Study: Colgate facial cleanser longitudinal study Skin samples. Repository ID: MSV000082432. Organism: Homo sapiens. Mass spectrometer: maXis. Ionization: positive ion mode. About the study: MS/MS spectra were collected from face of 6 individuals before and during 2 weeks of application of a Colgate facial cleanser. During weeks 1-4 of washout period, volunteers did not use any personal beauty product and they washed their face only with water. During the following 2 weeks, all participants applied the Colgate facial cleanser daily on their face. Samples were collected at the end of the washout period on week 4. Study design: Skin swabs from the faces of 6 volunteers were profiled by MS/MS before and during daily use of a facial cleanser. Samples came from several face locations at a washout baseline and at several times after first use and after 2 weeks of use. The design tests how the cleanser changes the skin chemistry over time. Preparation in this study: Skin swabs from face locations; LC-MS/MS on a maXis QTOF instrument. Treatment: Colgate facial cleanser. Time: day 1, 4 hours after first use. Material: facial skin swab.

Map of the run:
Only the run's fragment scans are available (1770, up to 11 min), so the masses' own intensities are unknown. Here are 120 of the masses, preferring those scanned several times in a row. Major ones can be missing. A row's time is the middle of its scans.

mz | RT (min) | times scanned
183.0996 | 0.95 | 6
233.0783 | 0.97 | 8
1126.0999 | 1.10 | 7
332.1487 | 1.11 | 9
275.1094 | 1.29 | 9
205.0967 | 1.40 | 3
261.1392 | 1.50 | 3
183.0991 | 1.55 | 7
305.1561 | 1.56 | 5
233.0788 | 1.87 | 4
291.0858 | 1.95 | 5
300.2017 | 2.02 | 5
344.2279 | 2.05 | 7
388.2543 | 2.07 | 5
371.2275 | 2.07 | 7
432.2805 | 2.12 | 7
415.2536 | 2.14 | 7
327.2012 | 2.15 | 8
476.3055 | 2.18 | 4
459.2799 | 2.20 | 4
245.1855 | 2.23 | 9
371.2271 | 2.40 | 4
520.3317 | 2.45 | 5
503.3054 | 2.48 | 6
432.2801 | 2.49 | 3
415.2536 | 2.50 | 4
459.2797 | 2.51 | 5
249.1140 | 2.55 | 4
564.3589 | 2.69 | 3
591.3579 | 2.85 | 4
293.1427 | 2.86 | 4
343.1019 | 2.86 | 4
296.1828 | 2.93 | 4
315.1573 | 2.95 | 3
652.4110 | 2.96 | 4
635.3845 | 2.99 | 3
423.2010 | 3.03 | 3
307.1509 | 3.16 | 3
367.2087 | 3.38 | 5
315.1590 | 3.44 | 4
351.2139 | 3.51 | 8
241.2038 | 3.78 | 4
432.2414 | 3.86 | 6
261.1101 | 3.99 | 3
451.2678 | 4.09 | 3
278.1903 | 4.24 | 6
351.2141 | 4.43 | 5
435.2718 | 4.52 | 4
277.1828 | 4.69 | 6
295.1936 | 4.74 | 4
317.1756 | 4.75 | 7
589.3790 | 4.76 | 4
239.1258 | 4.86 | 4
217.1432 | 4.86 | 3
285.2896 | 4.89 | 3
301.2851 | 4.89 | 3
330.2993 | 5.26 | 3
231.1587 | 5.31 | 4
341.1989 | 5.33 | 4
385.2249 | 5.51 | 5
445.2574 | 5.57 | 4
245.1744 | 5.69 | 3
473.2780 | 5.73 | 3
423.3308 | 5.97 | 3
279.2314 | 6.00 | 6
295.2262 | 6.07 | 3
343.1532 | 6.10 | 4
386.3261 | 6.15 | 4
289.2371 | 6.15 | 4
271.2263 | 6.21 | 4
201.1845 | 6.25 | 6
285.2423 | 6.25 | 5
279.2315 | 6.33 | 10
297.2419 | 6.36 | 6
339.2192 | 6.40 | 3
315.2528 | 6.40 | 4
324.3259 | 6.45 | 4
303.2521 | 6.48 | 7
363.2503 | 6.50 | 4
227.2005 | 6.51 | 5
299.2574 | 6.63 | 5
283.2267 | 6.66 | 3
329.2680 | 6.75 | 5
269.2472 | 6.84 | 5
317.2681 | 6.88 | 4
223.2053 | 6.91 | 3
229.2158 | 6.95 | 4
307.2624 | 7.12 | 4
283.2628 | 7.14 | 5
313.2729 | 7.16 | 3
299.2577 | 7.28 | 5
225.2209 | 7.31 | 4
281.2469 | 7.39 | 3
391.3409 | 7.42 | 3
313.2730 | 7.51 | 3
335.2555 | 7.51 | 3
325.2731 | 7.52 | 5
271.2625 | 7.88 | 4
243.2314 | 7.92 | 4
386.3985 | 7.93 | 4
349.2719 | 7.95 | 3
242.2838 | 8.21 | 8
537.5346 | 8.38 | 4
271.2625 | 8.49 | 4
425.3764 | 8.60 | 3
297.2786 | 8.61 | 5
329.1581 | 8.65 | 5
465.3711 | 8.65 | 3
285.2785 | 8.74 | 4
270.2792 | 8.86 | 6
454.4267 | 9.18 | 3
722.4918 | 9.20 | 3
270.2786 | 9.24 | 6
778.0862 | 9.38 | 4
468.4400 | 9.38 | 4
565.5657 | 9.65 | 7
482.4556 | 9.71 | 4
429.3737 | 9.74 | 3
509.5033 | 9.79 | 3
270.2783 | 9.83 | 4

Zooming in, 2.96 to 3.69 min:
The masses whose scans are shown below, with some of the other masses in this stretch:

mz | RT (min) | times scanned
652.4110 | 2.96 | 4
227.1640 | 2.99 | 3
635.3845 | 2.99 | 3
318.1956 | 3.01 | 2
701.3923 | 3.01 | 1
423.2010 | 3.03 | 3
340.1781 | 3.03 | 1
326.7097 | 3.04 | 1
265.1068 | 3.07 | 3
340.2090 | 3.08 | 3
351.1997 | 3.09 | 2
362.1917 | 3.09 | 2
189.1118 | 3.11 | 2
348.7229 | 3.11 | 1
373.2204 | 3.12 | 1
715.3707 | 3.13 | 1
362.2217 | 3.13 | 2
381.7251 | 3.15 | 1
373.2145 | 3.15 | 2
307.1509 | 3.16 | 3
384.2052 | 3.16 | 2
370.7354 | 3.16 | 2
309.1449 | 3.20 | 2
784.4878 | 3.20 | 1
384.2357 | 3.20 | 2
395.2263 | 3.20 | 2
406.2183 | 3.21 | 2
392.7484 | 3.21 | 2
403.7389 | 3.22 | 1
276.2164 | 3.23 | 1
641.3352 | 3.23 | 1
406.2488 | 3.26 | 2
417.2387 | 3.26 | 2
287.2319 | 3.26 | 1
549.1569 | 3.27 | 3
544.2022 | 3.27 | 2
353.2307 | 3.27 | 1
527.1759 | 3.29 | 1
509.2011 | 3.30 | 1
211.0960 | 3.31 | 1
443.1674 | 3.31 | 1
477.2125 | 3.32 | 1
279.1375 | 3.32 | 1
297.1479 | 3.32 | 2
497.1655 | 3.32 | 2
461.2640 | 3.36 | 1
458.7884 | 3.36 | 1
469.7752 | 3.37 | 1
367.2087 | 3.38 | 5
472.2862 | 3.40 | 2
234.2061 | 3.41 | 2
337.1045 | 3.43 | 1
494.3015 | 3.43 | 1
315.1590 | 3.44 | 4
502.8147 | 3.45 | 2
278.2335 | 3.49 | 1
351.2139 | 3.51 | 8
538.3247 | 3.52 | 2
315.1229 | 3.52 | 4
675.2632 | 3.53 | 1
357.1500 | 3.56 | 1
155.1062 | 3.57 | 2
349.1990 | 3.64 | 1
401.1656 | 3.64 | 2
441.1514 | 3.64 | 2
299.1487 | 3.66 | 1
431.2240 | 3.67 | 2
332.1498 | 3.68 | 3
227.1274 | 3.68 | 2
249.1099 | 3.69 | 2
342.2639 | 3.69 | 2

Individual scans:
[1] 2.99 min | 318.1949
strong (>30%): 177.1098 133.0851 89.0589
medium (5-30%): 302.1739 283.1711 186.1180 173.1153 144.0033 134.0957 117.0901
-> By mass alone: 134.0957 C9H12N+, 89.0589 C4H9O2+. Often a marker: 89.0589 (polyethylene glycol unit); isomers are possible.

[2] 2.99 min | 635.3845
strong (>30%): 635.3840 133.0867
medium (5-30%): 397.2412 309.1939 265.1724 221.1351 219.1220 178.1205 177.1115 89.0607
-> Likely HO-PEG14-OH, OCCOCCOCCOCCOCCOCCOCCOCCOCCOCCOCCOCCOCCOCCO (C28H58O15, [M+H]+). Confidence 0.83.
Fragment ions:
  635.3840 C28H59O15+ precursor
  397.2412 C18H37O9+ (piece *CCOCCOCCOCCOCCOCCOCCOCCOCCO)
  219.1220 C10H19O5+
  177.1115 C8H17O4+ (piece *CCOCCOCCOCCO)
  133.0867 C6H13O3+ (piece *CCOCCOCCO)
  89.0607 C4H9O2+ (piece *CCOCCO)
Candidates for C28H58O15 [M+H]+, with the chance of each:
  HO-PEG14-OH, OCCOCCOCCOCCOCCOCCOCCOCCOCCOCCOCCOCCOCCOCCO (0.83)
  none of these (0.17)

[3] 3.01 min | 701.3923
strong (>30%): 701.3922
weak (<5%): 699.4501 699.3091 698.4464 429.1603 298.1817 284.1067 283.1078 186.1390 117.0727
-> Ion formula probably C30H62NaO16+. Another ion of the same compound would help confirm this.

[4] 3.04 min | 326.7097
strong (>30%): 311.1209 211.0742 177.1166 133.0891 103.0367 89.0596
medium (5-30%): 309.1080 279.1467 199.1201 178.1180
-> By mass alone: 89.0596 C4H9O2+. Often a marker: 89.0596 (polyethylene glycol unit); isomers are possible.

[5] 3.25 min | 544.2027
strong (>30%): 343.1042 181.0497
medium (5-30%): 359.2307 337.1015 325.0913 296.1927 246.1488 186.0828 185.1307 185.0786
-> Ion formula probably C24H34NO13+. Confidence 0.71.
Fragment ions:
  343.1042 C15H19O9+
  325.0913 C15H17O8+
  246.1488 C15H20NO2+
  185.1307 C14H17+
  181.0497 C9H9O4+

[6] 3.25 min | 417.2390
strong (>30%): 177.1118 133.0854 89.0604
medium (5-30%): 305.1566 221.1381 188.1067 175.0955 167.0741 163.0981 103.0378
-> By mass alone: 103.0378 C4H7O3+, 89.0604 C4H9O2+. Often a marker: 89.0604 (polyethylene glycol unit); isomers are possible.

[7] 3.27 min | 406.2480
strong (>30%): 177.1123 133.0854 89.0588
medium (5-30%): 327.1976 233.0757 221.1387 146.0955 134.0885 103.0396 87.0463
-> By mass alone: 89.0588 C4H9O2+. Often a marker: 89.0588 (polyethylene glycol unit); isomers are possible.

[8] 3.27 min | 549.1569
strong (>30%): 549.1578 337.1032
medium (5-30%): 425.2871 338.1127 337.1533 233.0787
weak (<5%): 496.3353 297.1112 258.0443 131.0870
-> Ion formula probably C24H30NaO13+. A better scan would help confirm this. Confidence 0.79.
Fragment ions:
  549.1578 C24H30NaO13+ precursor
  337.1032 C18H18NaO5+

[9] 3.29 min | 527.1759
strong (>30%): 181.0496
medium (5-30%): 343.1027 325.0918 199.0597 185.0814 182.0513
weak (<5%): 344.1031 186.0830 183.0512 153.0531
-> Tentatively COc1cc(C(=O)OCC2OC(Oc3cc(OC)c(OC)c(OC)c3)C(O)C(O)C2O)cc(OC)c1O or a related isomer (C24H30O13, [M+H]+). Confidence 0.53. Class: Tannins.
Fragment ions:
  343.1027 C15H19O9+
  325.0918 C15H17O8+
  199.0597 C9H11O5+
  185.0814 C9H13O4+
  181.0496 C9H9O4+
Candidates for C24H30O13 [M+H]+, with the chance of each:
  COc1cc(C(=O)OCC2OC(Oc3cc(OC)c(OC)c(OC)c3)C(O)C(O)C2O)cc(OC)c1O (0.12)
  COc1cc(OC)c(OC2OC(COC(=O)c3cc(OC)c(O)c(OC)c3)C(O)C(O)C2O)c(OC)c1 (in silico) (0.04)
  none of these (0.84)

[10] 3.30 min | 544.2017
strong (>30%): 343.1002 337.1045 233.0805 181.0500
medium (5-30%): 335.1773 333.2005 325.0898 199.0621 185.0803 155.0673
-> Appears at about the same time as scan 9, and together they fit one molecule, C24H30O13, as [M+H]+ there and [M+NH4]+ here. The ion is then C24H34NO13+.
Fragment ions:
  343.1002 C15H19O9+
  325.0898 C15H17O8+
  233.0805 C13H13O4+
  185.0803 C9H13O4+
  181.0500 C9H9O4+

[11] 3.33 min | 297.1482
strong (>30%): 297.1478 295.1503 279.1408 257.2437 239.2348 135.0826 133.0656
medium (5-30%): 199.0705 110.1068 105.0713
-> Likely formula C19H20O3 ([M+H]+, ion C19H21O3+). Much of the strong signal is not assigned to this ion.

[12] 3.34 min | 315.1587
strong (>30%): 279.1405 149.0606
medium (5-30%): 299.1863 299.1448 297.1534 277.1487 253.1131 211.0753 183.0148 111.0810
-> Likely formula C19H22O4 ([M+H]+, ion C19H23O4+). Much of the strong signal is not assigned to this ion.

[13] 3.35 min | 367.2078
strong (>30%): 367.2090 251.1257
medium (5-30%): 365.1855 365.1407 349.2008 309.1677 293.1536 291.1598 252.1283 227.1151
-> Ion formula probably C18H32NaO6+.

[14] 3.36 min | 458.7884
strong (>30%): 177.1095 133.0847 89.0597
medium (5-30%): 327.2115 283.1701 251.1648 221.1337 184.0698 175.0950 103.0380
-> By mass alone: 103.0380 C4H7O3+, 89.0597 C4H9O2+. Often a marker: 89.0597 (polyethylene glycol unit); isomers are possible.

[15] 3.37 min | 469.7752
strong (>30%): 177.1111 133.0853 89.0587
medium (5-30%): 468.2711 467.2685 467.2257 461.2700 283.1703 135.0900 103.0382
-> By mass alone: 103.0382 C4H7O3+, 89.0587 C4H9O2+. Often a marker: 89.0587 (polyethylene glycol unit); isomers are possible.

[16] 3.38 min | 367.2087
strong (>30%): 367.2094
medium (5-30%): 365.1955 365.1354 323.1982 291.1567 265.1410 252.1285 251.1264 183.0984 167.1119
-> Ion formula probably C18H32NaO6+. A better scan would help confirm this.

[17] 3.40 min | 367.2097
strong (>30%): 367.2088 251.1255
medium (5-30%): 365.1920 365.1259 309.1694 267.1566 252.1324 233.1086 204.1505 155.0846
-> Ion formula probably C18H32NaO6+. A better scan would help confirm this.

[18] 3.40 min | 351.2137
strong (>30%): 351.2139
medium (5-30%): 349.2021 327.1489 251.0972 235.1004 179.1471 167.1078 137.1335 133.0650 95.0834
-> Ion formula probably C20H31O5+. A better scan would help confirm this.

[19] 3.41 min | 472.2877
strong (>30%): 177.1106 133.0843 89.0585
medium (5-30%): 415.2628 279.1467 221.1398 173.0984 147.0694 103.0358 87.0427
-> By mass alone: 89.0585 C4H9O2+, 87.0427 C4H7O2+. Often a marker: 89.0585 (polyethylene glycol unit); isomers are possible.

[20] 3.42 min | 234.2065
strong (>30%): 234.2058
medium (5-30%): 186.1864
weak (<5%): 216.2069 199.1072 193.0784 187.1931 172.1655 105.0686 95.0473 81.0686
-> Composition C12H28NO3+; not identified further. A better scan would help confirm this.

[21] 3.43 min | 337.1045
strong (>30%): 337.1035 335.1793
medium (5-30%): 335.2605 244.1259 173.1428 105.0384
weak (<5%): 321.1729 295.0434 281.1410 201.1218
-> Ion formula probably C18H18NaO5+. Another ion of the same compound would help confirm this.

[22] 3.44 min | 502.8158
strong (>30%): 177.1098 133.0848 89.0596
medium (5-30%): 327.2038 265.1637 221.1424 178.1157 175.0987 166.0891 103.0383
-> By mass alone: 103.0383 C4H7O3+, 89.0596 C4H9O2+. Often a marker: 89.0596 (polyethylene glycol unit); isomers are possible.

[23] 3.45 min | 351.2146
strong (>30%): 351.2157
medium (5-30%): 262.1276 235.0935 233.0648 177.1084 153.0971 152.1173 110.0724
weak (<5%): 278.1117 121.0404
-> Ion formula probably C20H31O5+. A better scan would help confirm this.

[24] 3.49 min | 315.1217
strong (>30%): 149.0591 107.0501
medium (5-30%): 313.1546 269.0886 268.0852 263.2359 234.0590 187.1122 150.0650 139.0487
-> Ion formula probably C18H19O5+. Confidence 0.57.
Fragment ions:
  187.1122 C13H15O+
  149.0591 C9H9O2+
  107.0501 C7H7O+

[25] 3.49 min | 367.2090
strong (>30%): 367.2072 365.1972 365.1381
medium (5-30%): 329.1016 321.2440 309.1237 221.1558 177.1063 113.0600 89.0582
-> Ion formula probably C18H32NaO6+. A better scan would help confirm this. Much of the strong signal is not assigned to this ion.

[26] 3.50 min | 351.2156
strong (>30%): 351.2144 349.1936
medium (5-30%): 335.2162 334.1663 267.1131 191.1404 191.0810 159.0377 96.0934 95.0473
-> Ion formula probably C20H31O5+. A better scan would help confirm this.

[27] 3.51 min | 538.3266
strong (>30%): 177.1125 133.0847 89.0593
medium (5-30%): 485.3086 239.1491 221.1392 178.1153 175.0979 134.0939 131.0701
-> By mass alone: 89.0593 C4H9O2+. Often a marker: 89.0593 (polyethylene glycol unit); isomers are possible.

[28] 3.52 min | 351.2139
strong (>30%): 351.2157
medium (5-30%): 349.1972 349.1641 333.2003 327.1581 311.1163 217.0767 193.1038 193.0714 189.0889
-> Ion formula probably C20H31O5+. A better scan would help confirm this.

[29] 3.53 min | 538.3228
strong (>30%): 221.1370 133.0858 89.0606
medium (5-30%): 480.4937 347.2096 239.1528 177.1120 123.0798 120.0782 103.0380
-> By mass alone: 103.0380 C4H7O3+, 89.0606 C4H9O2+. Often a marker: 89.0606 (polyethylene glycol unit); isomers are possible.

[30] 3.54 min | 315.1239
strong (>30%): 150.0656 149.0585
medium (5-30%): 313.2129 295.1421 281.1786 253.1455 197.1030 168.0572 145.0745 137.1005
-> Ion formula probably C18H19O5+. A better scan would help confirm this. Much of the strong signal is not assigned to this ion.

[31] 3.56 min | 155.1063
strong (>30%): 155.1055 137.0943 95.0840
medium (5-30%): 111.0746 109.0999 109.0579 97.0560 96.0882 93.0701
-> Composition C9H15O2+; not identified further. A better scan would help confirm this.

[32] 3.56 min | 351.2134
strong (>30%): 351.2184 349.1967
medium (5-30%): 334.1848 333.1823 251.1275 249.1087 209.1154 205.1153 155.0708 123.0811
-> Ion formula probably C20H31O5+. A better scan would help confirm this.

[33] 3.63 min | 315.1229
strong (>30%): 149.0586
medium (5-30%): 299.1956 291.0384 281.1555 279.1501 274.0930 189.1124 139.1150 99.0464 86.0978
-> Likely formula C18H18O5 ([M+H]+, ion C18H19O5+). A better scan would help confirm this. Confidence 0.82.
Fragment ions:
  149.0586 C9H9O2+
Candidates for C18H18O5 [M+H]+, with the chance of each:
  Diethylene glycol dibenzoate, O=C(OCCOCCOC(=O)c1ccccc1)c1ccccc1 (0.31)
  none of these (0.69)

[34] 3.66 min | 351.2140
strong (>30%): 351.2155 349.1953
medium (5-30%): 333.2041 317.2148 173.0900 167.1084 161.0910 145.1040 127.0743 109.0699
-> Ion formula probably C20H31O5+. A better scan would help confirm this.

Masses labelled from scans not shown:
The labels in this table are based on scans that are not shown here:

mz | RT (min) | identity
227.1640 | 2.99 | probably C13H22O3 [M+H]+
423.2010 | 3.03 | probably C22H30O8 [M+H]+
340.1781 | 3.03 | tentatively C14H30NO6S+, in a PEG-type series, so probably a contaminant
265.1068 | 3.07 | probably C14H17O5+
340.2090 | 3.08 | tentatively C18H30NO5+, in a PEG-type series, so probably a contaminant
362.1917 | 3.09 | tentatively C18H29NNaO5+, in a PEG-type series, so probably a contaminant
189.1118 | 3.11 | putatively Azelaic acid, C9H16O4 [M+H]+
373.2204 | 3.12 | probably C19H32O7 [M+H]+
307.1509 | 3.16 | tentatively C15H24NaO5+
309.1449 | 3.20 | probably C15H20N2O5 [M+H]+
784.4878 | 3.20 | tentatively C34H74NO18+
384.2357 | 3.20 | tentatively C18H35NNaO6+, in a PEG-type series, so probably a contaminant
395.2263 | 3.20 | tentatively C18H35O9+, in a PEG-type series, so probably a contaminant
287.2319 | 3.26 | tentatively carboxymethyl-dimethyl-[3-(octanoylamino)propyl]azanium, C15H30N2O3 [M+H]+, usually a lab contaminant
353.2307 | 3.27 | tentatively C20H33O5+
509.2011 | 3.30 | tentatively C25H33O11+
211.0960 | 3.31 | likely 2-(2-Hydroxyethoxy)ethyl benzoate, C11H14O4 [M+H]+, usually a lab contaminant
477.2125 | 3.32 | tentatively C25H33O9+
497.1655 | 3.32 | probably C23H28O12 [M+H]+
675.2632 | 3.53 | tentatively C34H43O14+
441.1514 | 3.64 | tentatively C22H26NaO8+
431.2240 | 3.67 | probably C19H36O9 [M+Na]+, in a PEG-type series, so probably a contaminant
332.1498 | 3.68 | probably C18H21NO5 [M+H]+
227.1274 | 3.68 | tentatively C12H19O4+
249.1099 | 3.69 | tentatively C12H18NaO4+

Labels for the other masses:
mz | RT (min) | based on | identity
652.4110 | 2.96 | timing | probably [M+NH4]+ of the molecule that gives 635.3845 (likely HO-PEG14-OH), usually a lab contaminant
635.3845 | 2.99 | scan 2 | likely HO-PEG14-OH, C28H58O15 [M+H]+, usually a lab contaminant
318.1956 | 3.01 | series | probably a PEG-type polymer or detergent, one of a series with steps of C2H4O
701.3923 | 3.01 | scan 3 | tentatively C30H62NaO16+
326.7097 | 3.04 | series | probably a PEG-type polymer or detergent, one of a series with steps of C2H4O
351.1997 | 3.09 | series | probably a PEG-type polymer or detergent, one of a series with steps of C2H4O
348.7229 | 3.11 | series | probably a PEG-type polymer or detergent, one of a series with steps of C2H4O
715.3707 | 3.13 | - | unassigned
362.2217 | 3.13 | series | probably a PEG-type polymer or detergent, one of a series with steps of C2H4O
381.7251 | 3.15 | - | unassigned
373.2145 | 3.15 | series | probably a PEG-type polymer or detergent, one of a series with steps of C2H4O
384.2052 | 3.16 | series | probably a PEG-type polymer or detergent, one of a series with steps of C2H4O
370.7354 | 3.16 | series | probably a PEG-type polymer or detergent, one of a series with steps of C2H4O
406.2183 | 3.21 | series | probably a PEG-type polymer or detergent, one of a series with steps of C2H4O
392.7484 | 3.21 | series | probably a PEG-type polymer or detergent, one of a series with steps of C2H4O
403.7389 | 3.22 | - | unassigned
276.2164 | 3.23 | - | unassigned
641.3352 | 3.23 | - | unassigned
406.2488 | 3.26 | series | probably a PEG-type polymer or detergent, one of a series with steps of C2H4O
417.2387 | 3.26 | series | probably a PEG-type polymer or detergent, one of a series with steps of C2H4O
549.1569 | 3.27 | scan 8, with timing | probably [M+Na]+ of the molecule that gives 527.1759 (C24H30O13)
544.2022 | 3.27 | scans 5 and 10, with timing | probably [M+NH4]+ of the molecule that gives 527.1759 (C24H30O13)
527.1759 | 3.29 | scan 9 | tentatively COc1cc(C(=O)OCC2OC(Oc3cc(OC)c(OC)c(OC)c3)C(O)C(O)C2O)cc(OC)c1O or an isomer, C24H30O13 [M+H]+
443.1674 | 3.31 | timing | probably [2M+Na]+ of the molecule that gives 211.0960 (likely 2-(2-Hydroxyethoxy)ethyl benzoate), usually a lab contaminant
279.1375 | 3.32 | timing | probably [M+H-H2O]+ of the molecule that gives 297.1479 (C19H20O3)
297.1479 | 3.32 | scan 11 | probably C19H20O3 [M+H]+ (the spectrum may be mixed)
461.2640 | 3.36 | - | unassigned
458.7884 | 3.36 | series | probably a PEG-type polymer or detergent, one of a series with steps of C2H4O
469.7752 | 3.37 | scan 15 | unassigned
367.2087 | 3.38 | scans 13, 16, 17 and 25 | tentatively C18H32NaO6+
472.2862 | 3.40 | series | probably a PEG-type polymer or detergent, one of a series with steps of C2H4O
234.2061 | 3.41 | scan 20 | probably C12H28NO3+
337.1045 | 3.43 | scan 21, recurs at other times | tentatively C18H18NaO5+ (perhaps background, or a peak's tail)
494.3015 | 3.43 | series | probably a PEG-type polymer or detergent, one of a series with steps of C2H4O
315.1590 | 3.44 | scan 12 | probably C19H22O4 [M+H]+ (the spectrum may be mixed)
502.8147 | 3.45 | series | probably a PEG-type polymer or detergent, one of a series with steps of C2H4O
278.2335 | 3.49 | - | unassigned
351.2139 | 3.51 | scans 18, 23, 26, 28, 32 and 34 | tentatively C20H31O5+
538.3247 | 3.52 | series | probably a PEG-type polymer or detergent, one of a series with steps of C2H4O
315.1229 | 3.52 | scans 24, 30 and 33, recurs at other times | probably C18H18O5 [M+H]+ (perhaps background, or a peak's tail)
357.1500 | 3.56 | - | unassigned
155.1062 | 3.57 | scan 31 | probably C9H15O2+
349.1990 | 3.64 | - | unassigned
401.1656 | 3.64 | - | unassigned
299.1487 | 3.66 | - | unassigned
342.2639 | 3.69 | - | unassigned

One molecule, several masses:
- At 2.99 min, 2 masses probably come from one molecule, likely HO-PEG14-OH (C28H58O15), usually a lab contaminant: 635.3845 [M+H]+ and 652.4110 [M+NH4]+.
- At 3.29 min, 3 masses probably come from one molecule, tentatively COc1cc(C(=O)OCC2OC(Oc3cc(OC)c(OC)c(OC)c3)C(O)C(O)C2O)cc(OC)c1O or an isomer (C24H30O13): 527.1759 [M+H]+, 549.1569 [M+Na]+ and 544.2022 [M+NH4]+.
- At 3.31 min, 2 masses probably come from one molecule, likely 2-(2-Hydroxyethoxy)ethyl benzoate (C11H14O4), usually a lab contaminant: 211.0960 [M+H]+ and 443.1674 [2M+Na]+.
- At 3.32 min, 2 masses probably come from one molecule, C19H20O3: 297.1479 [M+H]+ and 279.1375 [M+H-H2O]+.